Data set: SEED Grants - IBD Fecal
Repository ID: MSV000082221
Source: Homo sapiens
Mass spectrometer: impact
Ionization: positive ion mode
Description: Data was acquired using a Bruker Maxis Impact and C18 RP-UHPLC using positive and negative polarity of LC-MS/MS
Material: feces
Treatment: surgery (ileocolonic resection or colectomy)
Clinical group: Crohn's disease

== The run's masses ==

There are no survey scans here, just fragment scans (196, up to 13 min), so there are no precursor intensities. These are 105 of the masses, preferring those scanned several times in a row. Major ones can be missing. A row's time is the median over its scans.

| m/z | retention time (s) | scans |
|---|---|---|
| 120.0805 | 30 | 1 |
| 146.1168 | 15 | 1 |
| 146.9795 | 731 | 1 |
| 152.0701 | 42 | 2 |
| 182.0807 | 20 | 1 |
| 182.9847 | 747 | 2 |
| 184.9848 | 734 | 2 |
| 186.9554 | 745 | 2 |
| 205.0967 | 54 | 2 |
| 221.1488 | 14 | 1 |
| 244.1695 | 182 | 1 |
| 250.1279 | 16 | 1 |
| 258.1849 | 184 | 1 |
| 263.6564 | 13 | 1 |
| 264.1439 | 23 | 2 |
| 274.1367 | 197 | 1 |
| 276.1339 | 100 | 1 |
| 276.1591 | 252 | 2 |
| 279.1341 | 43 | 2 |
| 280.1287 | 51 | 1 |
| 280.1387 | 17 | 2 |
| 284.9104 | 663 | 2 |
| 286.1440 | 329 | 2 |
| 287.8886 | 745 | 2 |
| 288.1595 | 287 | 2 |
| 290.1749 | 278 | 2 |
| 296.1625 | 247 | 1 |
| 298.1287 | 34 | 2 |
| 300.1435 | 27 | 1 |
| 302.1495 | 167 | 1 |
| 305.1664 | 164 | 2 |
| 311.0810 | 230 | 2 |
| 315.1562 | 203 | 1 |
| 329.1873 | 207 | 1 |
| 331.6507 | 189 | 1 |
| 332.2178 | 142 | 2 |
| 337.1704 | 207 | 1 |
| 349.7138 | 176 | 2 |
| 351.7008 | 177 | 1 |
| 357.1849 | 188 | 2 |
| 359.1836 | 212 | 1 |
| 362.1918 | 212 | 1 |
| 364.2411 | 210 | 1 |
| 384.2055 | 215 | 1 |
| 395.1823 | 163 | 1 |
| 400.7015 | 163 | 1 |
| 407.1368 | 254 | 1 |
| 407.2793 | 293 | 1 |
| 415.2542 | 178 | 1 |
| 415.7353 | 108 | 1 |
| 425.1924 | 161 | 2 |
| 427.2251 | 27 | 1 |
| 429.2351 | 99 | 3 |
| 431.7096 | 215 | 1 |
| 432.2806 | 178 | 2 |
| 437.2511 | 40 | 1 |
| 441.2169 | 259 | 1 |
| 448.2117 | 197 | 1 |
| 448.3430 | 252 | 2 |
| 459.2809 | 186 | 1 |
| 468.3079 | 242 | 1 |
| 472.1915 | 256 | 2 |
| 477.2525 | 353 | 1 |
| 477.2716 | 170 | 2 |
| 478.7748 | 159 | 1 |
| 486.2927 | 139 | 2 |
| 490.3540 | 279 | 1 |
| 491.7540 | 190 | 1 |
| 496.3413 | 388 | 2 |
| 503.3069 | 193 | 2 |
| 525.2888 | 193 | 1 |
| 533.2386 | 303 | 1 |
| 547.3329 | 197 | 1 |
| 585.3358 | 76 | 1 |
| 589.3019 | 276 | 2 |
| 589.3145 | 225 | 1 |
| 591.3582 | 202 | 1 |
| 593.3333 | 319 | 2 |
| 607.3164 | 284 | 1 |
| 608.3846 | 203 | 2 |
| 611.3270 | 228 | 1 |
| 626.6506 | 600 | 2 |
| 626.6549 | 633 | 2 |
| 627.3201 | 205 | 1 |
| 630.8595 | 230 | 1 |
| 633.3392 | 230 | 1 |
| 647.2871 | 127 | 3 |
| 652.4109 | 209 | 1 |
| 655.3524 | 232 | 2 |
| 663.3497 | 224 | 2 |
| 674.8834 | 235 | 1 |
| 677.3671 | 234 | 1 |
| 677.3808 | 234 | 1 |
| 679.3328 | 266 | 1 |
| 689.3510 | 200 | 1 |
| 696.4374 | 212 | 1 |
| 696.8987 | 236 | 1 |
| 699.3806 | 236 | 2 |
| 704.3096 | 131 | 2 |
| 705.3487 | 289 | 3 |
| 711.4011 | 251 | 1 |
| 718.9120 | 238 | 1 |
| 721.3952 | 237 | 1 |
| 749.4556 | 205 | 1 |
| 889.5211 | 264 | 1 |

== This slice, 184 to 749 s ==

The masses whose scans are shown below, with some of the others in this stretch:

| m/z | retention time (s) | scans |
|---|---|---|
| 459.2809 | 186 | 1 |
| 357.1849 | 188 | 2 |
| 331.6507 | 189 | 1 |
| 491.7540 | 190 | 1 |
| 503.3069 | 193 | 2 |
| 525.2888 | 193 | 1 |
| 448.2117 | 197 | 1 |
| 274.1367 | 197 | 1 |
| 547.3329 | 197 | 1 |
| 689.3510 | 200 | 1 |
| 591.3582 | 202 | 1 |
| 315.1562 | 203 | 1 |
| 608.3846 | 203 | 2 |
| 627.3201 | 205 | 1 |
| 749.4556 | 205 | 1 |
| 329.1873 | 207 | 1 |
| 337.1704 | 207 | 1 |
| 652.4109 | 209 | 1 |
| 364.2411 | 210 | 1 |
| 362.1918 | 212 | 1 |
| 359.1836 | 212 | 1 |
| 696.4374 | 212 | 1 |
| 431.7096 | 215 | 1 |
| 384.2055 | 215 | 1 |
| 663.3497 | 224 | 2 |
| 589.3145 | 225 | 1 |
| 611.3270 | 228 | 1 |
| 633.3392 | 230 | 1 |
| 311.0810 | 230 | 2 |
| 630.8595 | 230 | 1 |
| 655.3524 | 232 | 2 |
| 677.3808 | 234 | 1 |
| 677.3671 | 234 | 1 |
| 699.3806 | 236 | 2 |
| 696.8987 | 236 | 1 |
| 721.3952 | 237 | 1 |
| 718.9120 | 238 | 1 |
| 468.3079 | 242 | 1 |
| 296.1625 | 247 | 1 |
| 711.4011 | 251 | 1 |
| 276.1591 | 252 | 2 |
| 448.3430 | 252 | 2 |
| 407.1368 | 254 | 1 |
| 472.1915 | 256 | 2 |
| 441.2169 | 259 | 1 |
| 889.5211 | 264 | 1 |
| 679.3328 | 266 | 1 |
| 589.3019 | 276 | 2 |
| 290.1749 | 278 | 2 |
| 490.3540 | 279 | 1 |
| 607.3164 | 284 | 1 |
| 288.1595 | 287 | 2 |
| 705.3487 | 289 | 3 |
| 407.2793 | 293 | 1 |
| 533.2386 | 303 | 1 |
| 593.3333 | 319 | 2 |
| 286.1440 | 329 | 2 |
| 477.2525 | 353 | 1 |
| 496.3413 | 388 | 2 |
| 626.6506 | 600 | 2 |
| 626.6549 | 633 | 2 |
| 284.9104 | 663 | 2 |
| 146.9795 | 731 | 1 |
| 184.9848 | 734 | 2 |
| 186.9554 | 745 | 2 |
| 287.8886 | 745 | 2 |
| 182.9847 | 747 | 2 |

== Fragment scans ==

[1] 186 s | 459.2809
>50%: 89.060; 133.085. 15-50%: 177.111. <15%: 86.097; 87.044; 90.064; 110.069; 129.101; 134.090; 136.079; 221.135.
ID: Likely decaethylene glycol, OCCOCCOCCOCCOCCOCCOCCOCCOCCOCCO (C20H42O11, [M+H]+).
Fragment ions: 87.044 = C4H7O2+; 89.060 = C4H9O2+ (*CCOCCO); 133.085 = C6H13O3+ (*CCOCCOCCO); 177.111 = C8H17O4+ (*CCOCCOCCOCCO)
Candidates for C20H42O11 [M+H]+, with the chance of each: decaethylene glycol, OCCOCCOCCOCCOCCOCCOCCOCCOCCOCCO, p=0.89; something else, p=0.11

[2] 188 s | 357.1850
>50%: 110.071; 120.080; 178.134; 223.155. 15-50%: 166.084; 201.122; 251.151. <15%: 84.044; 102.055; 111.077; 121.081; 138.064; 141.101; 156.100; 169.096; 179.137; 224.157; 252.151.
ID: Low-mass fragments fit 120.080 C8H10N+, 102.055 C4H8NO2+, 84.044 C4H6NO+. No formula scored well. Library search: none.

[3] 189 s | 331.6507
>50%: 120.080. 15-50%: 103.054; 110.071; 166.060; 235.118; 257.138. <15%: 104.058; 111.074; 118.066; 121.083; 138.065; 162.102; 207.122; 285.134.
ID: Low-mass fragments fit 120.080 C8H10N+, 103.054 C8H7+. No formula scored well. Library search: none.

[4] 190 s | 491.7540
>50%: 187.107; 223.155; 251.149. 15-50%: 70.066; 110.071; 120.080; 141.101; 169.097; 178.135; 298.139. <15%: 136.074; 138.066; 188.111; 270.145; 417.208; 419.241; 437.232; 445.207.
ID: Low-mass fragments fit 169.097 C8H13N2O2+, 120.080 C8H10N+, 110.071 C5H8N3+. No formula scored well. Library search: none.

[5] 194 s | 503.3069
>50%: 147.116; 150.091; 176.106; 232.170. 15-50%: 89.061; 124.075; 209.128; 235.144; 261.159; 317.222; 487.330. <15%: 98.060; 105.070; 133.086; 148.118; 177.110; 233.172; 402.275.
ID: Ion formula C22H47O12+; adduct and structure open. A better scan would help confirm this. Some main peaks are unassigned, so the spectrum may be mixed.

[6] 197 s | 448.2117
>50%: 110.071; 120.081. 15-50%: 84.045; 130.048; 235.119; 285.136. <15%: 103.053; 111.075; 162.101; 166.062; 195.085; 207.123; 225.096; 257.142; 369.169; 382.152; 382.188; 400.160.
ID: Low-mass fragments fit 162.101 C9H12N3+, 120.081 C8H10N+, 103.053 C8H7+. No formula scored well. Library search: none.

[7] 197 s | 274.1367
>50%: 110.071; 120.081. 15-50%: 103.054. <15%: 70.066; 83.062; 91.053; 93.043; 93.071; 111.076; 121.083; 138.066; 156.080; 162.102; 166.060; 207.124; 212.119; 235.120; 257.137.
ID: Low-mass fragments fit 162.102 C9H12N3+, 120.081 C8H10N+, 103.054 C8H7+. Tentative formulas, best first: C15H20N3S+ 0.29. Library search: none.

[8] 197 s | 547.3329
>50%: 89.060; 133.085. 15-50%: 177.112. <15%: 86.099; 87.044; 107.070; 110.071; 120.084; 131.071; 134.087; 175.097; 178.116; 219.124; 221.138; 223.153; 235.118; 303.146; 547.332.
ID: Tentatively dodecaethylene glycol, OCCOCCOCCOCCOCCOCCOCCOCCOCCOCCOCCOCCO (C24H50O13, [M+H]+). Class: Organooxygen compounds.
Fragment ions: 87.044 = C4H7O2+; 89.060 = C4H9O2+; 131.071 = C6H11O3+; 133.085 = C6H13O3+; 177.112 = C8H17O4+; 221.138 = C10H21O5+; 235.118 = C10H19O6+; 547.332 = C24H51O13+ (precursor)
Candidates for C24H50O13 [M+H]+, with the chance of each: dodecaethylene glycol, OCCOCCOCCOCCOCCOCCOCCOCCOCCOCCOCCOCCO, p=0.68; something else, p=0.32

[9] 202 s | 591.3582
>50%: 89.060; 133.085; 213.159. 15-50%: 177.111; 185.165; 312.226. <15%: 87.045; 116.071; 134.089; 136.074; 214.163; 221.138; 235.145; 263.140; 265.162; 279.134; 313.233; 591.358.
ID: Likely HO-PEG13-OH, OCCOCCOCCOCCOCCOCCOCCOCCOCCOCCOCCOCCOCCO (C26H54O14, [M+H]+).

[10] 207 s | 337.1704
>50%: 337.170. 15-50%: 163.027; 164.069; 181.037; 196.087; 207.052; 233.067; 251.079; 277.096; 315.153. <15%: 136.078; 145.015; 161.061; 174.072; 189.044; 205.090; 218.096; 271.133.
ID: Likely calcium adduct ion: CaC17H29O4+.

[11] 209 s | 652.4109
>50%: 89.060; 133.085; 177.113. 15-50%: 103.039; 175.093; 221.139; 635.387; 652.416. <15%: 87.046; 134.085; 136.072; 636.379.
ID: Likely HO-PEG14-OH, OCCOCCOCCOCCOCCOCCOCCOCCOCCOCCOCCOCCOCCOCCO (C28H58O15, [M+NH4]+). Class: Organooxygen compounds.
Fragment ions: 89.060 = C4H9O2+ (*CCOCCO); 103.039 = C4H7O3+; 133.085 = C6H13O3+ (*CCOCCOCCO); 221.139 = C13H19NO2+•; 636.379 = C27H58NO15+; 652.416 = C28H62NO15+ (precursor)
Candidates for C28H58O15 [M+NH4]+, with the chance of each: HO-PEG14-OH, OCCOCCOCCOCCOCCOCCOCCOCCOCCOCCOCCOCCOCCOCCO, p=0.84; something else, p=0.16

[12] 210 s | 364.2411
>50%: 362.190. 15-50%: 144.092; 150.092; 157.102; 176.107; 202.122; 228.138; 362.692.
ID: Low-mass fragments fit 157.102 C12H13+, 150.092 C9H12NO+. No formula scored well. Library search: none.

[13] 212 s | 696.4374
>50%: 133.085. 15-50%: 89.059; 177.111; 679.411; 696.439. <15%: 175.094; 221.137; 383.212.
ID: Likely HO-PEG15-OH, OCCOCCOCCOCCOCCOCCOCCOCCOCCOCCOCCOCCOCCOCCOCCO (C30H62O16, [M+NH4]+). Class: Organooxygen compounds.
Fragment ions: 89.059 = C4H9O2+ (*CCOCCO); 133.085 = C6H13O3+ (*CCOCCOCCO); 177.111 = C8H17O4+ (*CCOCCOCCOCCO); 221.137 = C10H21O5+ (*CCOCCOCCOCCOCCO); 679.411 = C30H63O16+; 696.439 = C30H66NO16+ (precursor)
Candidates for C30H62O16 [M+NH4]+, with the chance of each: HO-PEG15-OH, OCCOCCOCCOCCOCCOCCOCCOCCOCCOCCOCCOCCOCCOCCOCCO, p=0.73; something else, p=0.27

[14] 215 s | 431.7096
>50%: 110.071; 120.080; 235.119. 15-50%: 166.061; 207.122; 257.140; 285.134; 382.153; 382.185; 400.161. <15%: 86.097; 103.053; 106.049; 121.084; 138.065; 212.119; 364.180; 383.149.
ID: Low-mass fragments fit 138.065 C6H8N3O+, 120.080 C8H10N+, 106.049 C3H8NO3+, 103.053 C8H7+. No formula scored well. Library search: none.

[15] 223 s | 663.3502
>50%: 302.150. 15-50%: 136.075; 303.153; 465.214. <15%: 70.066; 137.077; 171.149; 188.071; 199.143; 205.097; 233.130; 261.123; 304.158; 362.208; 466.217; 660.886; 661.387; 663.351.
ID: [M+H]+ of C35H46N6O7; probably Tynorphin, CC(C)C(N)C(=O)NC(C(=O)NC(Cc1ccc(O)cc1)C(=O)N1CCCC1C(=O)NC(Cc1c[nH]c2ccccc12)C(=O)O)C(C)C or a near isomer. Class: Polypeptides.
Fragment ions: 136.075 = C8H10NO+; 171.149 = C9H19N2O+; 188.071 = C11H10NO2+; 199.143 = C10H19N2O2+; 205.097 = C11H13N2O2+; 261.123 = C14H17N2O3+; 302.150 = C16H20N3O3+; 663.351 = C35H47N6O7+ (precursor)

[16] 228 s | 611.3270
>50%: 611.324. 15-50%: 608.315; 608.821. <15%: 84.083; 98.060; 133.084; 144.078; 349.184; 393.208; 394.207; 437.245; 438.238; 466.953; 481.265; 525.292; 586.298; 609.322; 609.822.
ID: Low-mass fragments fit 98.060 C5H8NO+. No formula scored well. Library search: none.

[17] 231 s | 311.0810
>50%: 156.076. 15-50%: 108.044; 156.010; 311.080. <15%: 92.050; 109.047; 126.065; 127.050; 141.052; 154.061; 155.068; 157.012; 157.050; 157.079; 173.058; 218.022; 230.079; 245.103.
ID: Likely Sulfadimethoxine, COc1cc(NS(=O)(=O)c2ccc(N)cc2)nc(OC)n1 (C12H14N4O4S, [M+H]+). Class: Benzene and substituted derivatives.
Fragment ions: 92.050 = C6H6N+ (*c1ccc(N)cc1); 108.044 = C6H6NO+; 154.061 = C6H8N3O2+ (*Nc1cc(OC)nc(OC)n1); 156.010 = C6H6NO2S+ (*S(=O)(=O)c1ccc(N)cc1); 156.076 = C6H10N3O2+ (*Nc1cc(OC)nc(OC)n1); 218.022 = C6H8N3O4S+ (*S(=O)(=O)Nc1cc(OC)nc(OC)n1); 245.103 = C12H13N4O2+; 311.080 = C12H15N4O4S+ (precursor)
Candidates for C12H14N4O4S [M+H]+, with the chance of each: Sulfadimethoxine, COc1cc(NS(=O)(=O)c2ccc(N)cc2)nc(OC)n1, p=0.79; sulphamoprine, COc1cc(OC)nc(NS(=O)(=O)c2ccc(N)cc2)n1, p=0.09; Sulfadoxine, COc1ncnc(NS(=O)(=O)c2ccc(N)cc2)c1OC, p=0.05; something else, p=0.07

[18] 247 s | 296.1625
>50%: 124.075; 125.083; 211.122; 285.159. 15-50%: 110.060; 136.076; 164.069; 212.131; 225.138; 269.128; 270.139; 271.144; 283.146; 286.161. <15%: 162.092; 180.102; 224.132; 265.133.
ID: Low-mass fragments fit 136.076 C8H10NO+, 110.060 C6H8NO+. No formula scored well. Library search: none.

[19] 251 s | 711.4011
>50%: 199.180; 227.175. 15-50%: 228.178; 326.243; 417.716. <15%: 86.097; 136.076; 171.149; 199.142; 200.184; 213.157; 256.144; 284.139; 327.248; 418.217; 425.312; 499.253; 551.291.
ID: Low-mass fragments fit 171.149 C9H19N2O+, 86.097 C5H12N+. No formula scored well. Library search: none.

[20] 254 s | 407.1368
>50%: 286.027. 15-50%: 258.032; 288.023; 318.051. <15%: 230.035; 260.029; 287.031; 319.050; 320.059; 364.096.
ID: [M+H]+ of C20H23ClN2O5: Amlodipine metabolite M9, CCOC(=O)c1c(COCCN)nc(C)c(C(=O)OC)c1-c1ccccc1Cl. Some main peaks are unassigned, so the spectrum may be mixed.

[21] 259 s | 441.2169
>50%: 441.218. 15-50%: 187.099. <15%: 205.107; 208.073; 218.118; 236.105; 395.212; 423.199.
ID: Likely formula C28H28N2O3 ([M+H]+, ion C28H29N2O3+). A better scan would help confirm this.
Fragment ions: 187.099 = C12H13NO+•; 218.118 = C13H16NO2+; 395.212 = C27H27N2O+; 441.218 = C28H29N2O3+ (precursor)

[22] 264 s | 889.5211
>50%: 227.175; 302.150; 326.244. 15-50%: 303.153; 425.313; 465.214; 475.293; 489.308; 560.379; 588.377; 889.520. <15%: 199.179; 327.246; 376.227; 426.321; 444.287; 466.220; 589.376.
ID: [M+H]+ of C47H68N8O9; a weak lead is CC(C)CC(N)C(=O)NC(CC(C)C)C(=O)NC(C(=O)NC(C(=O)NC(Cc1ccc(O)cc1)C(=O)N1CCCC1C(=O)NC(Cc1c[nH]c2ccccc12)C(=O)O)C(C)C)C(C)C or something close to it. Class: Polypeptides.
Fragment ions: 199.179 = C11H23N2O+; 227.175 = C12H23N2O2+; 302.150 = C16H20N3O3+; 376.227 = C25H30NO2+; 889.520 = C47H69N8O9+ (precursor)

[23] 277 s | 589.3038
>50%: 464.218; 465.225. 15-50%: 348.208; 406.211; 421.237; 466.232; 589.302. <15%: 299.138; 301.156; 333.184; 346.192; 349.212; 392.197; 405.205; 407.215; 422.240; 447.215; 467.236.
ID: Likely formula C33H40N4O6 ([M+H]+, ion C33H41N4O6+). Class: Tetrapyrroles and derivatives.
Fragment ions: 299.138 = C17H19N2O3+; 333.184 = C23H25O2+; 405.205 = C26H29O4+; 406.211 = C24H28N3O3+; 447.215 = C28H31O5+; 465.225 = C28H33O6+; 466.232 = C26H32N3O5+; 589.302 = C33H41N4O6+ (precursor)
Candidates for C33H40N4O6 [M+H]+, with the chance of each: CC=C1C(=CC2=NC(=Cc3[nH]c(CC4NC(=O)C(CC)=C4C)c(C)c3CCC(=O)O)C(CCC(=O)O)=C2C)NC(=O)C1C (in silico), p=0.13; something else, p=0.87

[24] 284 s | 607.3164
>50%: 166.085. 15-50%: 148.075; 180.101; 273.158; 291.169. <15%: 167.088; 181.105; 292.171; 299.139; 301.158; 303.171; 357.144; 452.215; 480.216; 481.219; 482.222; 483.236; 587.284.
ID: Likely formula C33H42N4O7 ([M+H]+, ion C33H43N4O7+). Class: Tetrapyrroles and derivatives.
Fragment ions: 148.075 = C9H10NO+; 166.085 = C9H12NO2+; 180.101 = C10H14NO2+; 273.158 = C16H21N2O2+; 291.169 = C16H23N2O3+; 299.139 = C17H19N2O3+; 301.158 = C22H21O+; 357.144 = C19H21N2O5+; 452.215 = C25H30N3O5+; 480.216 = C31H30NO4+; 483.236 = C28H35O7+

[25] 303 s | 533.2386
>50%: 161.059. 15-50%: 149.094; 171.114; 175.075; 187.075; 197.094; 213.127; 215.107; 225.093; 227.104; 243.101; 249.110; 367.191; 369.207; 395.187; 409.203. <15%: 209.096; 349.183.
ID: [M+H]+ of C28H36O10; a weak lead is Nomilinic acid, CC(=O)OC(CC(=O)O)C1(C)C(C(C)(C)O)CC(=O)C2(C)C1CCC1(C)C(c3ccoc3)OC(=O)C3OC312 or something close to it.
Fragment ions: 161.059 = C10H9O2+; 175.075 = C11H11O2+; 187.075 = C12H11O2+; 209.096 = C15H13O+; 213.127 = C15H17O+; 243.101 = C15H15O3+; 249.110 = C14H17O4+; 349.183 = C16H29O8+; 367.191 = C23H27O4+; 369.207 = C23H29O4+
Candidates for C28H36O10 [M+H]+, with the chance of each: Nomilinic acid, CC(=O)OC(CC(=O)O)C1(C)C(C(C)(C)O)CC(=O)C2(C)C1CCC1(C)C(c3ccoc3)OC(=O)C3OC312, p=0.29; CC(=O)OC(C)(C)C1C(=O)CC2(C)C(CCC3(C)C(c4ccoc4)OC(=O)C4OC432)C1(C)C(O)CC(=O)O, p=0.06; CC(=O)OC1CC2C(C)(C)OC(=O)CC(O)C2(C)C2C(O)CC3(C)C(c4ccoc4)OC(=O)C4OC43C12C, p=0.05; something else, p=0.60

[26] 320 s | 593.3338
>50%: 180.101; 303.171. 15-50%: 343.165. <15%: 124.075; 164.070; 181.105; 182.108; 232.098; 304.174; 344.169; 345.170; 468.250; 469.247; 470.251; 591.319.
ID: Tentatively Urobilinogen, CCC1=C(C)C(Cc2[nH]c(Cc3[nH]c(CC4NC(=O)C(C)=C4CC)c(C)c3CCC(=O)O)c(CCC(=O)O)c2C)NC1=O (C33H44N4O6, [M+H]+). Class: Tetrapyrroles and derivatives.
Fragment ions: 124.075 = C7H10NO+; 180.101 = C10H14NO2+; 303.171 = C17H23N2O3+; 343.165 = C19H23N2O4+; 344.169 = C14H24N4O6+•; 469.247 = C30H33N2O3+
Candidates for C33H44N4O6 [M+H]+, with the chance of each: Urobilinogen, CCC1=C(C)C(Cc2[nH]c(Cc3[nH]c(CC4NC(=O)C(C)=C4CC)c(C)c3CCC(=O)O)c(CCC(=O)O)c2C)NC1=O, p=0.64; CCC1=C(C)C(Cc2[nH]c(Cc3[nH]c(CC4NC(=O)C(CC)=C4C)c(C)c3CCC(=O)O)c(CCC(=O)O)c2C)NC1=O, p=0.06; something else, p=0.30

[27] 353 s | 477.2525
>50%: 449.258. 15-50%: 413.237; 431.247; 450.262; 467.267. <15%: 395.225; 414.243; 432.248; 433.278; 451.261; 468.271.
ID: Mass differences fit CH2O2 to 431.247, CH2O2 + H2O to 413.237. No formula scored well. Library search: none.

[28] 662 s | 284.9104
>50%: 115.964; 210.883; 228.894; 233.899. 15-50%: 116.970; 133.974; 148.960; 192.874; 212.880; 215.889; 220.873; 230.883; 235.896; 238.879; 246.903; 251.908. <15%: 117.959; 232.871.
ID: Likely inorganic or metal-containing ion.

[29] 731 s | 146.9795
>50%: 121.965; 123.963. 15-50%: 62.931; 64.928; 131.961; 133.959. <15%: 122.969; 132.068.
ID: Likely inorganic or metal-containing ion.

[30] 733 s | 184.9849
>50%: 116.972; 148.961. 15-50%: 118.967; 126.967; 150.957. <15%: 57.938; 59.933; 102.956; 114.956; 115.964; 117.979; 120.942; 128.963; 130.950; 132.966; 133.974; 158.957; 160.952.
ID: Likely inorganic or metal-containing ion.

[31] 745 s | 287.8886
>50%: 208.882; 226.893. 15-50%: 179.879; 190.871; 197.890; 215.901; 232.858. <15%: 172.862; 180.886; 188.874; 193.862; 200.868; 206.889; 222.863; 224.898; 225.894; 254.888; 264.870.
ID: Likely inorganic or metal-containing ion.

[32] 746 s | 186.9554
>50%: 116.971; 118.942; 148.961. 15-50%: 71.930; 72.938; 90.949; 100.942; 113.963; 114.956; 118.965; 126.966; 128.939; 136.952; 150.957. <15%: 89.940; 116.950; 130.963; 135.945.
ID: Likely inorganic or metal-containing ion.

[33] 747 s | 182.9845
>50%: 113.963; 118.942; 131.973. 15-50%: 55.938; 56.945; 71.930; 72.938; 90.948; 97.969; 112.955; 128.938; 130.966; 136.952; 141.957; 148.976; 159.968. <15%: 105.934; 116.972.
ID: Likely inorganic or metal-containing ion.

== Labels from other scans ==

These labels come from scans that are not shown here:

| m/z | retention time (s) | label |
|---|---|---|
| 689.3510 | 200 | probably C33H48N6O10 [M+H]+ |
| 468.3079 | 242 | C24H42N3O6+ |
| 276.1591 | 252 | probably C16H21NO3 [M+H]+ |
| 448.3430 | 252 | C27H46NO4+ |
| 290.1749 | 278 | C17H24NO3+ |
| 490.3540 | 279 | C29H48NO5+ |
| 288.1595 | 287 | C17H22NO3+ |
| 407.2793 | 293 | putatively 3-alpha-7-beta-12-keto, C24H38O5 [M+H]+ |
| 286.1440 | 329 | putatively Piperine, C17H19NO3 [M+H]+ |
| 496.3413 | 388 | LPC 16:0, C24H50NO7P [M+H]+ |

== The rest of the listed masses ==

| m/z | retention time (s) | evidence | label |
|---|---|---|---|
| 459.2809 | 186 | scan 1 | likely decaethylene glycol, C20H42O11 [M+H]+, usually a lab contaminant |
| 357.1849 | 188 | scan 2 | unassigned |
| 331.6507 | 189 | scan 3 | unassigned |
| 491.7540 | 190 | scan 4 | unassigned |
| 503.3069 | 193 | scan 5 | probably C22H47O12+ (the spectrum may be mixed), in a PEG-type series, so probably a contaminant |
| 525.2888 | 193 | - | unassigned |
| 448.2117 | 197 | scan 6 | unassigned |
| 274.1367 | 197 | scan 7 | unassigned |
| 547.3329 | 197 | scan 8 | tentatively dodecaethylene glycol, C24H50O13 [M+H]+, usually a lab contaminant |
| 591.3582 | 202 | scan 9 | likely HO-PEG13-OH, C26H54O14 [M+H]+, usually a lab contaminant |
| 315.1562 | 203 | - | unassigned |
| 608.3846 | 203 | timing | probably [M+NH4]+ of the molecule that gives 591.3582 (likely HO-PEG13-OH), usually a lab contaminant |
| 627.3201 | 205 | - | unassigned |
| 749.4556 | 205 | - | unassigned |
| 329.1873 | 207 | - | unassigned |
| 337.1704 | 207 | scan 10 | probably a calcium adduct ion |
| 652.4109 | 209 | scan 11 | likely HO-PEG14-OH, C28H58O15 [M+NH4]+, usually a lab contaminant |
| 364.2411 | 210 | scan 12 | unassigned |
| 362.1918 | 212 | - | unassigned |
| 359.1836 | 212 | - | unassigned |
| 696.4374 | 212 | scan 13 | likely HO-PEG15-OH, C30H62O16 [M+NH4]+, usually a lab contaminant |
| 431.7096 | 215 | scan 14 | unassigned |
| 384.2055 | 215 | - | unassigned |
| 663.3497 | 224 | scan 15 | likely Tynorphin or an isomer, C35H46N6O7 [M+H]+ |
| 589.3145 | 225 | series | probably a PEG-type polymer or detergent, in a series 44.026 Da apart in neutral mass |
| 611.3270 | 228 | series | probably a PEG-type polymer or detergent, in a series 44.026 Da apart in neutral mass |
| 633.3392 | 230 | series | probably a PEG-type polymer or detergent, in a series 44.026 Da apart in neutral mass |
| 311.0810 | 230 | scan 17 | likely Sulfadimethoxine, C12H14N4O4S [M+H]+, often an added standard |
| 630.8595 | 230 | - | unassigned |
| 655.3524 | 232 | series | probably a PEG-type polymer or detergent, in a series 44.026 Da apart in neutral mass |
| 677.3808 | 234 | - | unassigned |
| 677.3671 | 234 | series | probably a PEG-type polymer or detergent, in a series 44.026 Da apart in neutral mass |
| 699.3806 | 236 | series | probably a PEG-type polymer or detergent, in a series 44.026 Da apart in neutral mass |
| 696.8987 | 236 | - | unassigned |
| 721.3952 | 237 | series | probably a PEG-type polymer or detergent, in a series 44.026 Da apart in neutral mass |
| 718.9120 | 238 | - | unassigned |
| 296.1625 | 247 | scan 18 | unassigned |
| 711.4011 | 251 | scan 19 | unassigned |
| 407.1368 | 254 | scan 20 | likely Amlodipine metabolite M9, C20H23ClN2O5 [M+H]+ (the spectrum may be mixed) |
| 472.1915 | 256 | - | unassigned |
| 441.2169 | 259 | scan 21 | probably C28H28N2O3 [M+H]+ |
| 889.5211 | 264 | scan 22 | tentatively CC(C)CC(N)C(=O)NC(CC(C)C)C(=O)NC(C(=O)NC(C(=O)NC(Cc1ccc(O)cc1)C(=O)N1CCCC1C(=O)NC(Cc1c[nH]c2ccccc12)C(=O)O)C(C)C)C(C)C or an isomer, C47H68N8O9 [M+H]+ |
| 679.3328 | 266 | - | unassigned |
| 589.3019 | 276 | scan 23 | probably C33H40N4O6 [M+H]+ |
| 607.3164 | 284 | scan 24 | probably C33H42N4O7 [M+H]+ |
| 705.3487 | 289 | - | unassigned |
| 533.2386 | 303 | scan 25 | tentatively Nomilinic acid or an isomer, C28H36O10 [M+H]+ |
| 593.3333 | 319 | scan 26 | tentatively Urobilinogen, C33H44N4O6 [M+H]+ |
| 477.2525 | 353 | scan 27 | unassigned |
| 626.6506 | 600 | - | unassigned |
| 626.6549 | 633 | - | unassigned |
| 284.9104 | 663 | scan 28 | probably an inorganic or metal-containing ion |
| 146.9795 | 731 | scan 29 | probably an inorganic or metal-containing ion |
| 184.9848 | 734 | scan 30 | probably an inorganic or metal-containing ion |
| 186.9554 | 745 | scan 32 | probably an inorganic or metal-containing ion |
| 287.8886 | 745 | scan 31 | probably an inorganic or metal-containing ion |
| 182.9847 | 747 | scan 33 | probably an inorganic or metal-containing ion |

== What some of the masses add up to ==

- At 202 s, 2 masses probably come from one molecule, likely HO-PEG13-OH (C26H54O14), usually a lab contaminant: 591.3582 [M+H]+ and 608.3846 [M+NH4]+.